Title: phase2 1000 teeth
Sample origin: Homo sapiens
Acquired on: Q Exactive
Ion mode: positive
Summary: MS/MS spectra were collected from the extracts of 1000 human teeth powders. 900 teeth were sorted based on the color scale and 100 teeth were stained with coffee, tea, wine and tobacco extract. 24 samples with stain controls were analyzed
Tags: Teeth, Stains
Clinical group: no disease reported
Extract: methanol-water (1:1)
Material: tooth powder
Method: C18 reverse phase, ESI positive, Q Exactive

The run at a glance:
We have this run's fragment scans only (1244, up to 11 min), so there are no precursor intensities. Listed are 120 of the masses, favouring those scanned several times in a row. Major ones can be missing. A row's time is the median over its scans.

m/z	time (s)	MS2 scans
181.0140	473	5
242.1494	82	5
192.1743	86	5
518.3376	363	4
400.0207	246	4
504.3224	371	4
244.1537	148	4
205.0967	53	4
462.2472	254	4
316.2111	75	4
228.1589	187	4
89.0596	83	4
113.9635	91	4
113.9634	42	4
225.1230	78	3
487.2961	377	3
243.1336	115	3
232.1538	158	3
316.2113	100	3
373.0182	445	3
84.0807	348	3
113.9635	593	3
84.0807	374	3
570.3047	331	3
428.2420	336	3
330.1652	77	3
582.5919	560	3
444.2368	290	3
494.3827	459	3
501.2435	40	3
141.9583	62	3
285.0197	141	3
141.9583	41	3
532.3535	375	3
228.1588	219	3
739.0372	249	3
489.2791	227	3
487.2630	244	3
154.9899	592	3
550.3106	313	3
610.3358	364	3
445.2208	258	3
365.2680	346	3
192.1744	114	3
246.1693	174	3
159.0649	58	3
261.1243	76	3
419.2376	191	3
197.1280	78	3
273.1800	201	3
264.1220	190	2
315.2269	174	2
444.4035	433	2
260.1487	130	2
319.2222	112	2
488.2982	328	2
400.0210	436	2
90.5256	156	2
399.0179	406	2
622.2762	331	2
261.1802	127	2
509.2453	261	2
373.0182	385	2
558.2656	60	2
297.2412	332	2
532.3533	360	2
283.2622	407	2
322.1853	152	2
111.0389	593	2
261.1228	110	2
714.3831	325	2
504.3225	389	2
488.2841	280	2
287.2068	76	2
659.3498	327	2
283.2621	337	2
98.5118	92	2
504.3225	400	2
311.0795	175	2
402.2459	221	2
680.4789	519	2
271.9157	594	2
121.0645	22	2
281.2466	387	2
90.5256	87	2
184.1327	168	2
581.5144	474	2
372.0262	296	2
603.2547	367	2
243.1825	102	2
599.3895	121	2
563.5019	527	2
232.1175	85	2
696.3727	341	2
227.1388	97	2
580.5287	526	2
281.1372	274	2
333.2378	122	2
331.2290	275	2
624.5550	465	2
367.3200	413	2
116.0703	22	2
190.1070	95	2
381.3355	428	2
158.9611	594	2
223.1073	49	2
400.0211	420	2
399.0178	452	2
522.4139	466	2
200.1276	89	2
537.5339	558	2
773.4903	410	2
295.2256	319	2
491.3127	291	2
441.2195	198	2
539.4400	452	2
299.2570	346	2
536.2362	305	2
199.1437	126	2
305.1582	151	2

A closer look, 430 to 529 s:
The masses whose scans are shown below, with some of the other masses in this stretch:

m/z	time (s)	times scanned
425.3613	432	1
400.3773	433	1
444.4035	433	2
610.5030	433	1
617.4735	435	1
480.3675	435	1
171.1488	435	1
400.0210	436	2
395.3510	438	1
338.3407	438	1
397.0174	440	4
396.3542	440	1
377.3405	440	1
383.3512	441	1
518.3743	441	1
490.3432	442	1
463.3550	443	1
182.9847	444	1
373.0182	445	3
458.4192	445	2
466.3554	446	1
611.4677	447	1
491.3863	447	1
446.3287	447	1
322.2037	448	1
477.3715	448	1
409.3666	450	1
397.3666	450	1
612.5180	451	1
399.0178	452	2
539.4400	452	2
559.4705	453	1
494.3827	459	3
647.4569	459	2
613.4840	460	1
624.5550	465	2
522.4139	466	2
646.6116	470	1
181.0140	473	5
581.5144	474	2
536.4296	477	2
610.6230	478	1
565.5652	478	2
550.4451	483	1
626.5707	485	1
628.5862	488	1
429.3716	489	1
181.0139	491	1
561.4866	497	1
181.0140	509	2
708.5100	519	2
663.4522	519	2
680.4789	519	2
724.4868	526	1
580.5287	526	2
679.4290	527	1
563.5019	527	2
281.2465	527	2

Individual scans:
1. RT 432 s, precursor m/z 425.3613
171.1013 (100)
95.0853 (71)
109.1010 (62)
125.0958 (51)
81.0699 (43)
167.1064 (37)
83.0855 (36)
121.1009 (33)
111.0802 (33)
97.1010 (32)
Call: Ion formula C26H49O4+; adduct and structure open. Confidence 0.99.
Fragment ions: 81.0699 C6H9+; 83.0855 C6H11+; 95.0853 C7H11+; 97.1010 C7H13+; 109.1010 C8H13+; 111.0802 C7H11O+; 121.1009 C9H13+; 125.0958 C8H13O+; 167.1064 C10H15O2+; 171.1013 C9H15O3+

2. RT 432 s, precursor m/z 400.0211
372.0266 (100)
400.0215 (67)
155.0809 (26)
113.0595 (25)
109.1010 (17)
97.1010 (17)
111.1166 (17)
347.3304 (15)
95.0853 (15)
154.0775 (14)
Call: Precursor loses CO to 372.0266. By mass alone: 113.0595 C6H9O2+, 111.1166 C8H15+, 109.1010 C8H13+, 97.1010 C7H13+, 95.0853 C7H11+.

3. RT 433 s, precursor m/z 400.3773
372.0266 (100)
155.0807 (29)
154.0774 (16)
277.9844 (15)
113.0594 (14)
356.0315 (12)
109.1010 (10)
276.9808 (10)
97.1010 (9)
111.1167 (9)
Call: Likely formula C24H46O3 ([M+NH4]+, ion C24H50NO3+). Some main peaks are unassigned, so the spectrum may be mixed.

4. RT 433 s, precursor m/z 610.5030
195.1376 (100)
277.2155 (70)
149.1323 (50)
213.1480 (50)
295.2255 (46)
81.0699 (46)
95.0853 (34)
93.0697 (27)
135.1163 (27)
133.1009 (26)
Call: Likely formula C36H64O6 ([M+NH4]+, ion C36H68NO6+). Confidence 0.75.
Fragment ions: 81.0699 C6H9+; 93.0697 C7H9+; 95.0853 C7H11+; 133.1009 C10H13+; 135.1163 C10H15+; 149.1323 C11H17+; 195.1376 C12H19O2+; 213.1480 C12H21O3+; 277.2155 C18H29O2+; 295.2255 C18H31O3+

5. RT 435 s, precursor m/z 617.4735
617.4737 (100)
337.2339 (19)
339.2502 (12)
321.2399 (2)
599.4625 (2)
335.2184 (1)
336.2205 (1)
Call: Tentative composition C36H66NaO6+. Confidence 0.68.
Fragment ions: 321.2399 C18H34NaO3+; 335.2184 C18H32NaO4+; 337.2339 C18H34NaO4+; 339.2502 C18H36NaO4+; 599.4625 C36H64NaO5+ (H2O lost); 617.4737 C36H66NaO6+ (precursor)

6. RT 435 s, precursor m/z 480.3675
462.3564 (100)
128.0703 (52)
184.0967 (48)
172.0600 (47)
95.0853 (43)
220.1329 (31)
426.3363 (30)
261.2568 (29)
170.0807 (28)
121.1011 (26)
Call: Likely formula C28H49NO5 ([M+H]+, ion C28H50NO5+). Confidence 0.86.
Fragment ions: 95.0853 C7H11+; 121.1011 C9H13+; 128.0703 C6H10NO2+; 170.0807 C8H12NO3+; 172.0600 C7H10NO4+; 184.0967 C9H14NO3+; 220.1329 C13H18NO2+; 261.2568 C19H33+; 426.3363 C28H44NO2+ (3 H2O lost); 462.3564 C28H48NO4+ (H2O lost)

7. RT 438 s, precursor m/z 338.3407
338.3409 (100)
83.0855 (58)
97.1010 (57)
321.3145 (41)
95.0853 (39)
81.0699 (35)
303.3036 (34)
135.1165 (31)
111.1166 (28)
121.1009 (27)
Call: Likely formula C22H43NO ([M+H]+, ion C22H44NO+). Confidence 0.98. Class: Fatty Acyls.
Fragment ions: 81.0699 C6H9+; 83.0855 C6H11+; 95.0853 C7H11+; 97.1010 C7H13+; 111.1166 C8H15+; 121.1009 C9H13+; 135.1165 C10H15+; 303.3036 C22H39+ (H2O + NH3 lost); 321.3145 C22H41O+ (NH3 lost); 338.3409 C22H44NO+ (precursor)

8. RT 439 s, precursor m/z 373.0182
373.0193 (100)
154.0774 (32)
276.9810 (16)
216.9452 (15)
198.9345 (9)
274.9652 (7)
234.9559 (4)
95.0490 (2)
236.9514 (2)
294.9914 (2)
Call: Reads as inorganic or metal-containing ion. Confidence 0.80.

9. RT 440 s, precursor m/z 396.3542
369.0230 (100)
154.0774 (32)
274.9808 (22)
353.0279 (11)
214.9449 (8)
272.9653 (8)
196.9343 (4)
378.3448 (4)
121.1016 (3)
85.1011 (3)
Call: Ion formula C25H47O3+; adduct and structure open. The selected precursor is its M+1 isotope peak.

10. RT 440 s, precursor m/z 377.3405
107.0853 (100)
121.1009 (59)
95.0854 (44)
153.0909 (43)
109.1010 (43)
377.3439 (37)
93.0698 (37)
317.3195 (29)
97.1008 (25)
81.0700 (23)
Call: Ion formula C25H45O2+; adduct and structure open. Confidence 0.98.
Fragment ions: 81.0700 C6H9+; 93.0698 C7H9+; 95.0854 C7H11+; 97.1008 C7H13+; 107.0853 C8H11+; 109.1010 C8H13+; 121.1009 C9H13+; 153.0909 C9H13O2+; 317.3195 C23H41+ (C2H4O2 lost); 377.3439 C25H45O2+ (precursor)

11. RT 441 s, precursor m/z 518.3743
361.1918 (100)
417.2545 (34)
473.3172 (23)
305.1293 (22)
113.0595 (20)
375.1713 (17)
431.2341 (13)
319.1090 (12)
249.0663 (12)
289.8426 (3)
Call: Precursor loses C2H7N to 473.3172. By mass alone: 113.0595 C6H9O2+. Formula candidates: C31H53NO3P+, score 0.20.

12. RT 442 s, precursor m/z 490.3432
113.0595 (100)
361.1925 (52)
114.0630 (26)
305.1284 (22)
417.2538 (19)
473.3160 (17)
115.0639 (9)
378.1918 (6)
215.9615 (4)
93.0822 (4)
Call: Tentative composition C29H49NO3P+. This scan alone may not settle the call.

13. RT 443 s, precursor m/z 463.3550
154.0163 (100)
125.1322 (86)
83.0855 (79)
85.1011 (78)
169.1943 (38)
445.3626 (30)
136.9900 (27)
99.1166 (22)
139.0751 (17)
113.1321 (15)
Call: By mass alone: 169.1943 C12H25+, 125.1322 C9H17+, 113.1321 C8H17+, 99.1166 C7H15+, 85.1011 C6H13+, 83.0855 C6H11+. Formula candidates: C24H51N2O4S+, score 0.12.

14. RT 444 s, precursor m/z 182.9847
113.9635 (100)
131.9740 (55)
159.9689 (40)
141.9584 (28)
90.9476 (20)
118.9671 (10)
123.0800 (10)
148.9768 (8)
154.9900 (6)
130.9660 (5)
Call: Reads as inorganic or metal-containing ion. Confidence 0.80.

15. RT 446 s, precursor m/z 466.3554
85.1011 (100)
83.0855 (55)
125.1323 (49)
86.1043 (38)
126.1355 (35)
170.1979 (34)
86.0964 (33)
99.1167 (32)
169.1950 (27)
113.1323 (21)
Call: By mass alone: 169.1950 C12H25+, 125.1323 C9H17+, 113.1323 C8H17+, 99.1167 C7H15+, 86.0964 C5H12N+, 85.1011 C6H13+, 83.0855 C6H11+. Commonly read as 86.0964 (leucine or isoleucine immonium), though other structures fit.

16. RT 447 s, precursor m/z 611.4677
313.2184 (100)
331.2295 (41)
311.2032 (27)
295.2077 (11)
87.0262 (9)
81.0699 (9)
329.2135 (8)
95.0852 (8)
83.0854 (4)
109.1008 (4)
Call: By mass alone: 95.0852 C7H11+, 81.0699 C6H9+. Formula candidates: C36H67O5S+, score 0.13.

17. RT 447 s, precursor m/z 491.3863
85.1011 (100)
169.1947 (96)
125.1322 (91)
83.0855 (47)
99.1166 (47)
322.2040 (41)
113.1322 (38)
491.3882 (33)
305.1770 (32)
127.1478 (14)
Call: Formula candidates: C34H51O2+, score 0.82; C26H55N2O4S+, score 0.15. If C34H51O2+: peaks explained: 169.1947 C12H25+, 127.1478 C9H19+, 125.1322 C9H17+, 113.1322 C8H17+, 99.1166 C7H15+, 85.1011 C6H13+, 83.0855 C6H11+.

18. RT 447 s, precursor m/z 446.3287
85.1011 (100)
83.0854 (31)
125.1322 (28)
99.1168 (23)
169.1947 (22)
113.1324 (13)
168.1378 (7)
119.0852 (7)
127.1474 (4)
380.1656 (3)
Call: Tentative composition C24H48NO4S+. Confidence 0.61.
Fragment ions: 83.0854 C6H11+; 85.1011 C6H13+; 99.1168 C7H15+; 113.1324 C8H17+; 119.0852 C9H11+; 125.1322 C9H17+; 127.1474 C9H19+; 168.1378 C10H18NO+; 169.1947 C12H25+
Ranked candidates: 2-[cyclohexyl(hexadecanoyl)amino]ethanesulfonic acid, CCCCCCCCCCCCCCCC(=O)N(CCS(=O)(=O)O)C1CCCCC1 as [M+H]+, p=16%; CCCCCCCCCCC1C(=O)OC1CCCCCS(=O)(=O)CCC[N+](C)(C)C as [M]+, p=3%; other, p=81%

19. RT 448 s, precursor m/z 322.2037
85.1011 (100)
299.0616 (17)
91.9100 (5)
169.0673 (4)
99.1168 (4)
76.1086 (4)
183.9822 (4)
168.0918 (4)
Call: Tentative composition C15H32NO4S+. Confidence 0.68.
Fragment ions: 85.1011 C6H13+; 99.1168 C7H15+; 169.0673 C9H13OS+

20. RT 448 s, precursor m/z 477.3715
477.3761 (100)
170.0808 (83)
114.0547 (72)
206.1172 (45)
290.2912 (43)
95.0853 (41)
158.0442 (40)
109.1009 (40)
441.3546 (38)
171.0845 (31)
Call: By mass alone: 170.0808 C8H12NO3+, 114.0547 C5H8NO2+, 109.1009 C8H13+, 95.0853 C7H11+.

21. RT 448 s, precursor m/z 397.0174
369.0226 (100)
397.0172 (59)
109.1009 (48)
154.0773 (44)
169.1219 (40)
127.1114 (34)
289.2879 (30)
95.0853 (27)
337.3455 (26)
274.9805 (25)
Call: Precursor loses CO to 369.0226. By mass alone: 169.1219 C10H17O2+, 127.1114 C8H15O+, 109.1009 C8H13+, 95.0853 C7H11+.

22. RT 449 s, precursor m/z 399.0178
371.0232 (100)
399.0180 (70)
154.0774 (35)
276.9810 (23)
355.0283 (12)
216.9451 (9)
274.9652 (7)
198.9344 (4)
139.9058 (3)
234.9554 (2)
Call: Precursor loses CO to 371.0232, CO2 to 355.0283. Formula candidates: C15H16BrN2O6+, score 0.30.

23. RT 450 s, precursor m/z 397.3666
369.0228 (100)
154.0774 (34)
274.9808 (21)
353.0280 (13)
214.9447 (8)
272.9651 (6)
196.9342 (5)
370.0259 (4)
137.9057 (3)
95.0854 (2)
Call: Tentative composition C25H49O3+. This scan alone may not settle the call. Some main peaks are unassigned, so the spectrum may be mixed.

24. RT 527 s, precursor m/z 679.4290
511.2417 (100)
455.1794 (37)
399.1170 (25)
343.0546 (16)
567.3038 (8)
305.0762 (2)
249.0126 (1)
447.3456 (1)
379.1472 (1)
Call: Formula candidates: C36H65NaO8P+, score 0.32; C40H59N2O7+, score 0.14.

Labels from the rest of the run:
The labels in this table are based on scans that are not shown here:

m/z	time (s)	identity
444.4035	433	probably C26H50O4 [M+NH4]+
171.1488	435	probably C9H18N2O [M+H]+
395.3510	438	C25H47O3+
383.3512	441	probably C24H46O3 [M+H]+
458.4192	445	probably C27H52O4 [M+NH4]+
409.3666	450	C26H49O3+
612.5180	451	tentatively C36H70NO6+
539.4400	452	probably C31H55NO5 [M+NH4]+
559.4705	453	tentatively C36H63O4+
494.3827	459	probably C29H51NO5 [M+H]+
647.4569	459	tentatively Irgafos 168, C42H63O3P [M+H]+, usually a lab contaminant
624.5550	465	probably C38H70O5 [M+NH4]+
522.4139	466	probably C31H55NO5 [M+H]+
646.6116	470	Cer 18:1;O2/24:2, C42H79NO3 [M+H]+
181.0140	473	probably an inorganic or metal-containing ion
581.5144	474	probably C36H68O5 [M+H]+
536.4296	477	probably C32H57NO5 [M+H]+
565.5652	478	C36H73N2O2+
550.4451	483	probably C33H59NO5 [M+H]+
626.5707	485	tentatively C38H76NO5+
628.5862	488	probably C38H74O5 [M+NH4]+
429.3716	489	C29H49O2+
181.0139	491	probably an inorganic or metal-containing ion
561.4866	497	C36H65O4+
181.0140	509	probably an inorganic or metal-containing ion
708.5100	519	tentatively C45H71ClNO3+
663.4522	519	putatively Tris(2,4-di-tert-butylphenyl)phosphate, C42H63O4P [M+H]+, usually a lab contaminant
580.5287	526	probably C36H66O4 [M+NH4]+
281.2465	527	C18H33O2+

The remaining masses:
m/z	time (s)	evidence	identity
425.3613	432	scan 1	C26H49O4+
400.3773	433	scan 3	probably C24H46O3 [M+NH4]+ (the spectrum may be mixed)
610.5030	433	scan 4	probably C36H64O6 [M+NH4]+
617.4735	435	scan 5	tentatively C36H66NaO6+
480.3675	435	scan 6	probably C28H49NO5 [M+H]+
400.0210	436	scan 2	unknown
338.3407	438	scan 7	probably C22H43NO [M+H]+
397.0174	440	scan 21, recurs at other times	unknown (perhaps background, or a peak's tail)
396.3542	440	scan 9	perhaps an isotope peak of C25H47O3+
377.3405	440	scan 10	C25H45O2+
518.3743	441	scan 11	unknown
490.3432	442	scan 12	tentatively C29H49NO3P+
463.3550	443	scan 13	unknown
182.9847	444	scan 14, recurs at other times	probably an inorganic or metal-containing ion (perhaps background, or a peak's tail)
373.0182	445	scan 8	probably an inorganic or metal-containing ion
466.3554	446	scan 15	unknown
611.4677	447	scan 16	unknown
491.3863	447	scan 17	unknown
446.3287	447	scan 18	tentatively C24H48NO4S+
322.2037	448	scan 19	tentatively C15H32NO4S+
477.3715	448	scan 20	unknown
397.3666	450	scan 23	tentatively C25H49O3+ (the spectrum may be mixed)
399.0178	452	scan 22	unknown
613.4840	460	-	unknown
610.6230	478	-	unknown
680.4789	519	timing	probably [M+NH4]+ of the molecule that gives 663.4522 (putatively Tris(2,4-di-tert-butylphenyl)phosphate), usually a lab contaminant
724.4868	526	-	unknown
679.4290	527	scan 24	unknown
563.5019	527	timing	probably [M+H]+ of the molecule that gives 580.5287 (C36H66O4)

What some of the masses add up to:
- At 519 s, 2 masses probably come from one molecule, putatively Tris(2,4-di-tert-butylphenyl)phosphate (C42H63O4P), usually a lab contaminant: 663.4522 [M+H]+ and 680.4789 [M+NH4]+.
- At 526 s, 2 masses probably come from one molecule, C36H66O4: 580.5287 [M+NH4]+ and 563.5019 [M+H]+.